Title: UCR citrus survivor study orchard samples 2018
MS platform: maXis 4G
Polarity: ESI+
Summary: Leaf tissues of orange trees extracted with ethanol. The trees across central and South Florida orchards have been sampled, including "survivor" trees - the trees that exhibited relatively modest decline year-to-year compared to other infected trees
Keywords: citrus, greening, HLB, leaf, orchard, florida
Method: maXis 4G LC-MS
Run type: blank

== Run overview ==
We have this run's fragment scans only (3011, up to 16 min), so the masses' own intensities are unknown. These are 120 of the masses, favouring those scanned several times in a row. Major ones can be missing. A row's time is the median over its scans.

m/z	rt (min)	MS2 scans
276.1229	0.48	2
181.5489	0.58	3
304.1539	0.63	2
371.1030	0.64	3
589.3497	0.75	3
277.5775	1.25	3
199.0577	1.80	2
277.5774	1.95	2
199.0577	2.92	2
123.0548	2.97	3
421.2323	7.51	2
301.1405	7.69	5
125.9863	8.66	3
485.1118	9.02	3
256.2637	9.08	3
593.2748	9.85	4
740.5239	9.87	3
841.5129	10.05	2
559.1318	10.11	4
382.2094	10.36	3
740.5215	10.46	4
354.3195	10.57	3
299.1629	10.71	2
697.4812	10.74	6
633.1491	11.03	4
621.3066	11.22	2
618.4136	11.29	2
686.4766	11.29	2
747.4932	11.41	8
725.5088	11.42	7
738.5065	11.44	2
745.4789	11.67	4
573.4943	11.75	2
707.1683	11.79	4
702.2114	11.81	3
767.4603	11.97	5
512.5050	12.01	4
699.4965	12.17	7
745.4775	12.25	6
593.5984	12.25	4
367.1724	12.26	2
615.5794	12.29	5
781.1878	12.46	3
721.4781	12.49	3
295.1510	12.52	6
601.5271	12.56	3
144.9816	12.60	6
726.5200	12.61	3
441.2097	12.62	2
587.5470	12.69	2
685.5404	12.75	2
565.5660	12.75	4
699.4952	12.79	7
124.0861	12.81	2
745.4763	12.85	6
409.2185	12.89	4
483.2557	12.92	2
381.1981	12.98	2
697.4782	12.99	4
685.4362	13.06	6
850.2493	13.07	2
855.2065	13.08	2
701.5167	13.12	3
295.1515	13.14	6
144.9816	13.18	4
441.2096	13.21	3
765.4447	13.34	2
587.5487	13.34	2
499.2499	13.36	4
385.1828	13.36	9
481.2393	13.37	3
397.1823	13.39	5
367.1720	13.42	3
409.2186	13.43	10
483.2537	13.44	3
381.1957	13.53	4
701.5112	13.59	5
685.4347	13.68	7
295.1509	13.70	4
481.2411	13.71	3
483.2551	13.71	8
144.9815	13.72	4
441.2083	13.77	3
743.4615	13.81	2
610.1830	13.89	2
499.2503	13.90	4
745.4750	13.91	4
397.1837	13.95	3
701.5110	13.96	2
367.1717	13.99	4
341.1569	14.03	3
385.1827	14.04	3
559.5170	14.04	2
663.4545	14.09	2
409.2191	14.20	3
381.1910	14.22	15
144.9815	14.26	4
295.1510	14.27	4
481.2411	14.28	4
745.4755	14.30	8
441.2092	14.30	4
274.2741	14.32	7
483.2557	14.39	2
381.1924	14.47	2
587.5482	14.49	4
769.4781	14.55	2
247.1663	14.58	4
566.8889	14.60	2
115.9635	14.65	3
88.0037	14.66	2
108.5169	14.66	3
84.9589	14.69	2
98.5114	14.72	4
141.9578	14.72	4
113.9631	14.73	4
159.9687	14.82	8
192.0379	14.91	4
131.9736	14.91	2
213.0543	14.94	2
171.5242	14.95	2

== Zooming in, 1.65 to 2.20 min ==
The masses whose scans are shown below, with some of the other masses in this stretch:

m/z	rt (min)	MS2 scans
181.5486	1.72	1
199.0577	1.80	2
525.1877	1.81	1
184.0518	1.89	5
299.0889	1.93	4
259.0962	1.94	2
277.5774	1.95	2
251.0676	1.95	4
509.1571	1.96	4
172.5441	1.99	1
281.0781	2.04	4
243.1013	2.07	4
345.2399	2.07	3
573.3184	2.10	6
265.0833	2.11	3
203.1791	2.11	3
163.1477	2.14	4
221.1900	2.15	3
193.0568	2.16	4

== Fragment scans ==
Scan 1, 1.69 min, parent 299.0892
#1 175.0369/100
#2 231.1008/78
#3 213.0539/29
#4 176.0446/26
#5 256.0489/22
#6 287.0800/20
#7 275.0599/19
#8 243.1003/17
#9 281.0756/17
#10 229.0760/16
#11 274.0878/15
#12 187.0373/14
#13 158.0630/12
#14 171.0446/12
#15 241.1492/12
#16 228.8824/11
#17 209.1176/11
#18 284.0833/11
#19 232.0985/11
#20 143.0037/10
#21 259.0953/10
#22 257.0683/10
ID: Tentative composition C15H16NaO5+.
Possible structures for C15H16O5 [M+Na]+ (probability):
Lactucin, C=C1C(=O)OC2C3C(CO)=CC(=O)C3=C(C)CC(O)C12: 0.14
other: 0.86
Assigned peaks:
231.1008 = C14H15O3+
213.0539 = C13H9O3+
187.0373 = C9H8NaO3+
176.0446 = C8H9NaO3+•
175.0369 = C8H8NaO3+
171.0446 = C11H7O2+

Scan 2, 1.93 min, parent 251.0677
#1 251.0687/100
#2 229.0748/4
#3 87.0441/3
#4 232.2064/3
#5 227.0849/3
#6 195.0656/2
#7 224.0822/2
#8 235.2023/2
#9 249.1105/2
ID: Tentative composition C14H12NaO3+. May be an in-source fragment.

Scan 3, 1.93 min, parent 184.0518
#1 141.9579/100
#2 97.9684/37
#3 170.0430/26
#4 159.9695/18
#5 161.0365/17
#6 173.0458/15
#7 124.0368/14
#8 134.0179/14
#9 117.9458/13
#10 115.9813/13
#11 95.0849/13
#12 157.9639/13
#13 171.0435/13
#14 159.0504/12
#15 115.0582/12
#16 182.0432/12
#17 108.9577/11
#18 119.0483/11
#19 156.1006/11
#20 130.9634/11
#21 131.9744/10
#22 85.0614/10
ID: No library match. No formula scored well. Fragments with one fitting formula: 95.0849 C7H11+.

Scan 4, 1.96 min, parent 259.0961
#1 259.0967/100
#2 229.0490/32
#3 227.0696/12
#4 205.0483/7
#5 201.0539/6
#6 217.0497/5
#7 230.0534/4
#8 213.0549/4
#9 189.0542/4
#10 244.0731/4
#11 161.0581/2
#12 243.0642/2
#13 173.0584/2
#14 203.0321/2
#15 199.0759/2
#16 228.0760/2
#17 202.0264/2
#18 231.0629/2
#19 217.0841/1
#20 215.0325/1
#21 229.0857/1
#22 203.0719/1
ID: The ion is C15H15O4+. Likely class: Coumarins and derivatives.
Assigned peaks:
259.0967 = precursor
244.0731 = C14H12O4+•
243.0642 = C14H11O4+
229.0490 = C13H9O4+
227.0696 = C14H11O3+
217.0497 = C12H9O4+
213.0549 = C13H9O3+
205.0483 = C11H9O4+
201.0539 = C12H9O3+
199.0759 = C13H11O2+
189.0542 = C11H9O3+

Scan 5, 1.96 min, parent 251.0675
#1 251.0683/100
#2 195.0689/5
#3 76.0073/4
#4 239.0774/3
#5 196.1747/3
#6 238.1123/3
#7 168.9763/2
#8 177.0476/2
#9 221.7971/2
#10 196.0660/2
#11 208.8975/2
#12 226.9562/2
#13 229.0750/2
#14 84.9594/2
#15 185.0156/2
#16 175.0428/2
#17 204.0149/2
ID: The ion is C14H12NaO3+. This ion alone may not settle the call.

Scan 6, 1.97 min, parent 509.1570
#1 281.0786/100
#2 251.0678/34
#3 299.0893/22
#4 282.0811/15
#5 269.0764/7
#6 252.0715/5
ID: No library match. Ranked ion formulas (unconfirmed): C27H29N2O4S2+, score 0.16.

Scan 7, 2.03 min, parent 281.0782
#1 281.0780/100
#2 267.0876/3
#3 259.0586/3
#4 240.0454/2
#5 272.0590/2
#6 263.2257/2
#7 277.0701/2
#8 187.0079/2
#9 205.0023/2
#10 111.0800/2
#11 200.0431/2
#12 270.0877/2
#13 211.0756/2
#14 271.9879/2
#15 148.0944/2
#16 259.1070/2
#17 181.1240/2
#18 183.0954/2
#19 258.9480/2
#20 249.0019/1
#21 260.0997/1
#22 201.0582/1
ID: Tentative composition C15H14NaO4+. This scan alone may not settle the call.

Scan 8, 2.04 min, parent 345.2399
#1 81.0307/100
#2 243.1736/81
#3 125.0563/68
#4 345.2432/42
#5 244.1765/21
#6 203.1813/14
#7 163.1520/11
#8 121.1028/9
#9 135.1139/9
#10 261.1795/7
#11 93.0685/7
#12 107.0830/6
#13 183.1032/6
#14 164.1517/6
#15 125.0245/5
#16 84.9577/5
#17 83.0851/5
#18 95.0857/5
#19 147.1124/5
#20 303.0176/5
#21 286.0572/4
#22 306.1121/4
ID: Likely formula C20H34O3 ([M+Na]+, ion C20H34NaO3+).
Possible structures for C20H34O3 [M+Na]+ (probability):
CC(C)CC(=O)OC1CC2(C)OC(C)(C)C1CC1C(C)CCC12: 0.11
CC1=CCC2(C)CCC(O)(C(C)C)C2C(OC(=O)CC(C)C)C1: 0.05
CCC(C)C(=O)OC(C)(C)C12CC3CC(C1)C(C(C)(C)O)(C3)C2: 0.04
other: 0.80
Assigned peaks:
345.2432 = precursor
243.1736 = C17H23O+
125.0563 = C5H10NaO2+
95.0857 = C7H11+
83.0851 = C6H11+
81.0307 = C3H6NaO+

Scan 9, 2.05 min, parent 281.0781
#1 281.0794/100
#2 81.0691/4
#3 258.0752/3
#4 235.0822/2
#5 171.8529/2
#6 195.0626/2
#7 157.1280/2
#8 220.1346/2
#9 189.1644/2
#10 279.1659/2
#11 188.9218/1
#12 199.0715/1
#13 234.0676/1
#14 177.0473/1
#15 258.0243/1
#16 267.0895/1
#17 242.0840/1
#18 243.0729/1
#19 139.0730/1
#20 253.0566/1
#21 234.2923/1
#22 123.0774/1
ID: Tentative composition C15H14NaO4+. This scan alone may not settle the call.

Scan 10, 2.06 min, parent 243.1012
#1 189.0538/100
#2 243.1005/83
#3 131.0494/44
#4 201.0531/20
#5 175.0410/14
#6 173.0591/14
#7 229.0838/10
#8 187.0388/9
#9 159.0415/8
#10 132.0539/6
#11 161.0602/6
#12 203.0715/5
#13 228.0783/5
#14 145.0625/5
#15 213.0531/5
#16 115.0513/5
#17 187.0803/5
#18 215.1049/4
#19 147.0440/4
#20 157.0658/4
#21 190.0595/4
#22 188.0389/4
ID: The ion is C15H15O3+. This scan alone may not settle the call.
Possible structures for C15H16O4 [M+H-H2O]+ (probability):
Auraptenol, C=C(C)C(O)Cc1c(OC)ccc2ccc(=O)oc12: 0.17
other: 0.83
Assigned peaks:
243.1005 = precursor
189.0538 = C11H9O3+
187.0388 = C11H7O3+
173.0591 = C11H9O2+
161.0602 = C10H9O2+
131.0494 = C9H7O+

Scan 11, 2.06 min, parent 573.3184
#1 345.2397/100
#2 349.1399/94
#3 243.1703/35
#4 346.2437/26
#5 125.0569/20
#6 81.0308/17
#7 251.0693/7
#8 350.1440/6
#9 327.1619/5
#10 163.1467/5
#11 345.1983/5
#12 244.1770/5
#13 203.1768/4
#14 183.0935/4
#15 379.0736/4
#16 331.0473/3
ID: Tentative composition C34H46NaO6+.
Assigned peaks:
349.1399 = C20H22NaO4+
345.2397 = C20H34NaO3+
251.0693 = C16H11O3+
125.0569 = C5H10NaO2+
81.0308 = C3H6NaO+

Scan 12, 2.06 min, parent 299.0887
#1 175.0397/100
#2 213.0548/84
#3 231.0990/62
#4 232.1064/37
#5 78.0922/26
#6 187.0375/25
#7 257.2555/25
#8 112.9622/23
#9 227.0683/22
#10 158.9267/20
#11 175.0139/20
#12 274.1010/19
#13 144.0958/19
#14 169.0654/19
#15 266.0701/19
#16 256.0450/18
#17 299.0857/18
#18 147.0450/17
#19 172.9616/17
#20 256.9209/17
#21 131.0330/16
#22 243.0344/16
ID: Tentative composition C15H16NaO5+.

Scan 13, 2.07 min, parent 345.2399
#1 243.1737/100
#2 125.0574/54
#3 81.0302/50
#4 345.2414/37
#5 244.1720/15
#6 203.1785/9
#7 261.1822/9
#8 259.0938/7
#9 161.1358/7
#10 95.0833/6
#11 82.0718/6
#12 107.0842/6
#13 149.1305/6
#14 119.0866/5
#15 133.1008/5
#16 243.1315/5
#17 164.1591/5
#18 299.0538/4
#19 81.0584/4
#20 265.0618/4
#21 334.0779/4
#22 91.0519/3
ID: Likely formula C20H34O3 ([M+Na]+, ion C20H34NaO3+).
Possible structures for C20H34O3 [M+Na]+ (probability):
CC(C)CC(=O)OC1CC2(C)OC(C)(C)C1CC1C(C)CCC12: 0.11
CC1=CCC2(C)CCC(O)(C(C)C)C2C(OC(=O)CC(C)C)C1: 0.05
CCC(C)C(=O)OC(C)(C)C12CC3CC(C1)C(C(C)(C)O)(C3)C2: 0.04
other: 0.80
Assigned peaks:
345.2414 = precursor
261.1822 = C15H26NaO2+
243.1737 = C17H23O+
203.1785 = C15H23+
133.1008 = C10H13+
125.0574 = C5H10NaO2+
81.0302 = C3H6NaO+

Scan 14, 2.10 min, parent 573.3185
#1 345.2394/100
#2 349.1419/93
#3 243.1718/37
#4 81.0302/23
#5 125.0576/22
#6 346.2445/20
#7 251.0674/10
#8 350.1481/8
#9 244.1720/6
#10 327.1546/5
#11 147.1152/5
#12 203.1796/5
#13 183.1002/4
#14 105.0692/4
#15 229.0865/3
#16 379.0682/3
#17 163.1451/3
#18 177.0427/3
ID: Tentative composition C34H46NaO6+.
Assigned peaks:
345.2394 = C20H34NaO3+
251.0674 = C14H12NaO3+
243.1718 = C15H24NaO+
203.1796 = C15H23+
125.0576 = C5H10NaO2+
81.0302 = C3H6NaO+

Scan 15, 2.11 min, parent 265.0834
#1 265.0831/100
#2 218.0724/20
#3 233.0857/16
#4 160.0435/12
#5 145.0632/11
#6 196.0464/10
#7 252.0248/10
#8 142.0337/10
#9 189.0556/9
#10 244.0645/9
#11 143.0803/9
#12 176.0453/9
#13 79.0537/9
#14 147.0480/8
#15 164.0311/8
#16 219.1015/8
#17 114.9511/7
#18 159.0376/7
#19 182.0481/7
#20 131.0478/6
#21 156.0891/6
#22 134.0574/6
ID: The ion is C15H14NaO3+. This ion alone may not settle the call.

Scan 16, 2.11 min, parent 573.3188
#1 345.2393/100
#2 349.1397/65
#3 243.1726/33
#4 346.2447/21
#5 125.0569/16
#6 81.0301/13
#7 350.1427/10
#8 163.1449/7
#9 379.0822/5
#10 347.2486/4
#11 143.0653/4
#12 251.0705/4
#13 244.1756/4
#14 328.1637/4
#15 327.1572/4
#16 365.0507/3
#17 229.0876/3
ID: Tentative composition C34H46NaO6+.
Assigned peaks:
349.1397 = C20H22NaO4+
345.2393 = C20H34NaO3+
251.0705 = C16H11O3+
243.1726 = C15H24NaO+
125.0569 = C5H10NaO2+
81.0301 = C3H6NaO+

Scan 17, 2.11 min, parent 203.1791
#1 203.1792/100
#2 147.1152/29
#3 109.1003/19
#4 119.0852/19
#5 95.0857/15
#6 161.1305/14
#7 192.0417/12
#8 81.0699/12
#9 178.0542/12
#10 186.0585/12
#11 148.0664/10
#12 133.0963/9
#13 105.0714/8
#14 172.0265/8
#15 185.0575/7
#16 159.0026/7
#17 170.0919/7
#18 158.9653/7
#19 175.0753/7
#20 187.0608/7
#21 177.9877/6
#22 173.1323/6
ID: The ion is C15H23+.

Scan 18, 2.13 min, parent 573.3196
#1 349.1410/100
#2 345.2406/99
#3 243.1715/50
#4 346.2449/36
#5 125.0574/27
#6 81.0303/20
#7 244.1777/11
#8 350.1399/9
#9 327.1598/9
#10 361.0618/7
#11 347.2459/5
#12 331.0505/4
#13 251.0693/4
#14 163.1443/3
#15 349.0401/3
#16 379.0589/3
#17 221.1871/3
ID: Tentative composition C34H46NaO6+.
Assigned peaks:
349.1410 = C20H22NaO4+
327.1598 = C20H23O4+
243.1715 = C15H24NaO+
125.0574 = C5H10NaO2+
81.0303 = C3H6NaO+

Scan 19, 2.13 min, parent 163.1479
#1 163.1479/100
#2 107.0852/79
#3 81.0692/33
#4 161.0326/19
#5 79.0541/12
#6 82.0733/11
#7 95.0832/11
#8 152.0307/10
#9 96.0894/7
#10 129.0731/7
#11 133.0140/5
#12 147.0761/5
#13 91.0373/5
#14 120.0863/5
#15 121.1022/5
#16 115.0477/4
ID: The ion is C12H19+. This scan alone may not settle the call.
Assigned peaks:
163.1479 = precursor
107.0852 = C8H11+
81.0692 = C6H9+
79.0541 = C6H7+

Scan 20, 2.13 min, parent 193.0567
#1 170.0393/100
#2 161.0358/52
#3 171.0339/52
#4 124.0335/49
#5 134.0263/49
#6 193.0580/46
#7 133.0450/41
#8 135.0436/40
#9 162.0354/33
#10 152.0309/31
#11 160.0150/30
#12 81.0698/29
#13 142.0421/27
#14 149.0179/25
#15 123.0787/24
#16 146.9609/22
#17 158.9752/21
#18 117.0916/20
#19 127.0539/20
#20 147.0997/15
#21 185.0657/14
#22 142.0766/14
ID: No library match. No formula scored well.

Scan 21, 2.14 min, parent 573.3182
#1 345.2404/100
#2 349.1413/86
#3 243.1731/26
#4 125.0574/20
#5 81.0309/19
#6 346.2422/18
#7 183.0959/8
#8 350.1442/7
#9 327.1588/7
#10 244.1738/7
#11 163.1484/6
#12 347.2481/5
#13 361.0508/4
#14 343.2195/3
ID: Tentative composition C34H46NaO6+.
Assigned peaks:
327.1588 = C20H23O4+
163.1484 = C12H19+
125.0574 = C5H10NaO2+
81.0309 = C3H6NaO+

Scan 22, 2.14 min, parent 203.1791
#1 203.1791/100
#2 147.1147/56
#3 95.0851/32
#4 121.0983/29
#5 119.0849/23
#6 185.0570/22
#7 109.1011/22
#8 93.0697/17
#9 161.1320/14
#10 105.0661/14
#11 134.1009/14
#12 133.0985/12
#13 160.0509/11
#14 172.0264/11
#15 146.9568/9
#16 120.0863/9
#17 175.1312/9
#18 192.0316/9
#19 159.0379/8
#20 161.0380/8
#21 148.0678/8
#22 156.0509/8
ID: The ion is C15H23+.

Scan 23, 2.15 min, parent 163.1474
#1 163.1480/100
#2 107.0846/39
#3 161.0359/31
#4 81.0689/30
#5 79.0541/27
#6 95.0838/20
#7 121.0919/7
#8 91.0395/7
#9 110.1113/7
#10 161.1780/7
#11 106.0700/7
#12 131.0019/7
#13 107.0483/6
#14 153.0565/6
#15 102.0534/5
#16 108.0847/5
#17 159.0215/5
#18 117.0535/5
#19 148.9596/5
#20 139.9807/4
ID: Tentative composition C12H19+. This scan alone may not settle the call.

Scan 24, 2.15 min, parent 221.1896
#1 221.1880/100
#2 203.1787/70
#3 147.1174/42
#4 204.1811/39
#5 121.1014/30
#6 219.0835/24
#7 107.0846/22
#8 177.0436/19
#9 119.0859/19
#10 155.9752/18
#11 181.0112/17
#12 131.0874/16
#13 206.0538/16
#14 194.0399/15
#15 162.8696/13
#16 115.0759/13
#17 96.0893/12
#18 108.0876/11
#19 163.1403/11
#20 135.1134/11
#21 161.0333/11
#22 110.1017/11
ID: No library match. No formula scored well. Mass differences fit H2O to 203.1787. Fragments with one fitting formula: 147.1174 C11H15+, 121.1014 C9H13+, 119.0859 C9H11+, 107.0846 C8H11+.

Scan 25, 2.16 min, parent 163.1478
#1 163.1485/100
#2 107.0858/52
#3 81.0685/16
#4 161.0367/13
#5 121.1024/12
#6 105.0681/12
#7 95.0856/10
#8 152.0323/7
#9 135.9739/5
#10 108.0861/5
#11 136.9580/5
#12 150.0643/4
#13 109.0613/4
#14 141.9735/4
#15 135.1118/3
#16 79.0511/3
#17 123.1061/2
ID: Tentative composition C12H19+.

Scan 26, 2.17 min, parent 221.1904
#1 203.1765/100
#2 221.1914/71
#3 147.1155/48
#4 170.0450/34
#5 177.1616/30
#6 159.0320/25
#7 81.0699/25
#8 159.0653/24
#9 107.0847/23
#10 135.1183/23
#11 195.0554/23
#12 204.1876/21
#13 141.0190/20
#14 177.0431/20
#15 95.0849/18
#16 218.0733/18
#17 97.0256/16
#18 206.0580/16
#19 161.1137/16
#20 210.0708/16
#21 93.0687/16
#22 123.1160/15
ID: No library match. No formula scored well. Fragments with one fitting formula: 123.1160 C9H15+, 107.0847 C8H11+, 95.0849 C7H11+, 81.0699 C6H9+.

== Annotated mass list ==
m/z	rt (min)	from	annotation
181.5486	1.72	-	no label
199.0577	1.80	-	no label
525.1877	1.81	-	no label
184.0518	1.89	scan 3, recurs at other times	no label (perhaps background, or a peak's tail)
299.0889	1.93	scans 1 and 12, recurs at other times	tentatively C15H16NaO5+ (perhaps background, or a peak's tail)
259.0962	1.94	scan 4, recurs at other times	C15H15O4+ (perhaps background, or a peak's tail)
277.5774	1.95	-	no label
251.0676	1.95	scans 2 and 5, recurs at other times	tentatively C14H12NaO3+ (perhaps background, or a peak's tail)
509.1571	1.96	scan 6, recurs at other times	no label (perhaps background, or a peak's tail)
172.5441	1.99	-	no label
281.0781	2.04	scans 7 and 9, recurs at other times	tentatively C15H14NaO4+ (perhaps background, or a peak's tail)
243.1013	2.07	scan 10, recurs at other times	probably C15H15O3+ (perhaps background, or a peak's tail)
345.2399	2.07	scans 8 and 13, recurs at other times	probably C20H34O3 [M+Na]+ (perhaps background, or a peak's tail)
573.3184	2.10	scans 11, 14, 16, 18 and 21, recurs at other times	tentatively C34H46NaO6+ (perhaps background, or a peak's tail)
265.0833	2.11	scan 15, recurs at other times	probably C15H14NaO3+ (perhaps background, or a peak's tail)
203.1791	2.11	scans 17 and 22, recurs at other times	probably C15H23+ (perhaps background, or a peak's tail)
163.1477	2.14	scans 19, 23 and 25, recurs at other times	probably C12H19+ (perhaps background, or a peak's tail)
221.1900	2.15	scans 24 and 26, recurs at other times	no label (perhaps background, or a peak's tail)
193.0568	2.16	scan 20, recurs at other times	no label (perhaps background, or a peak's tail)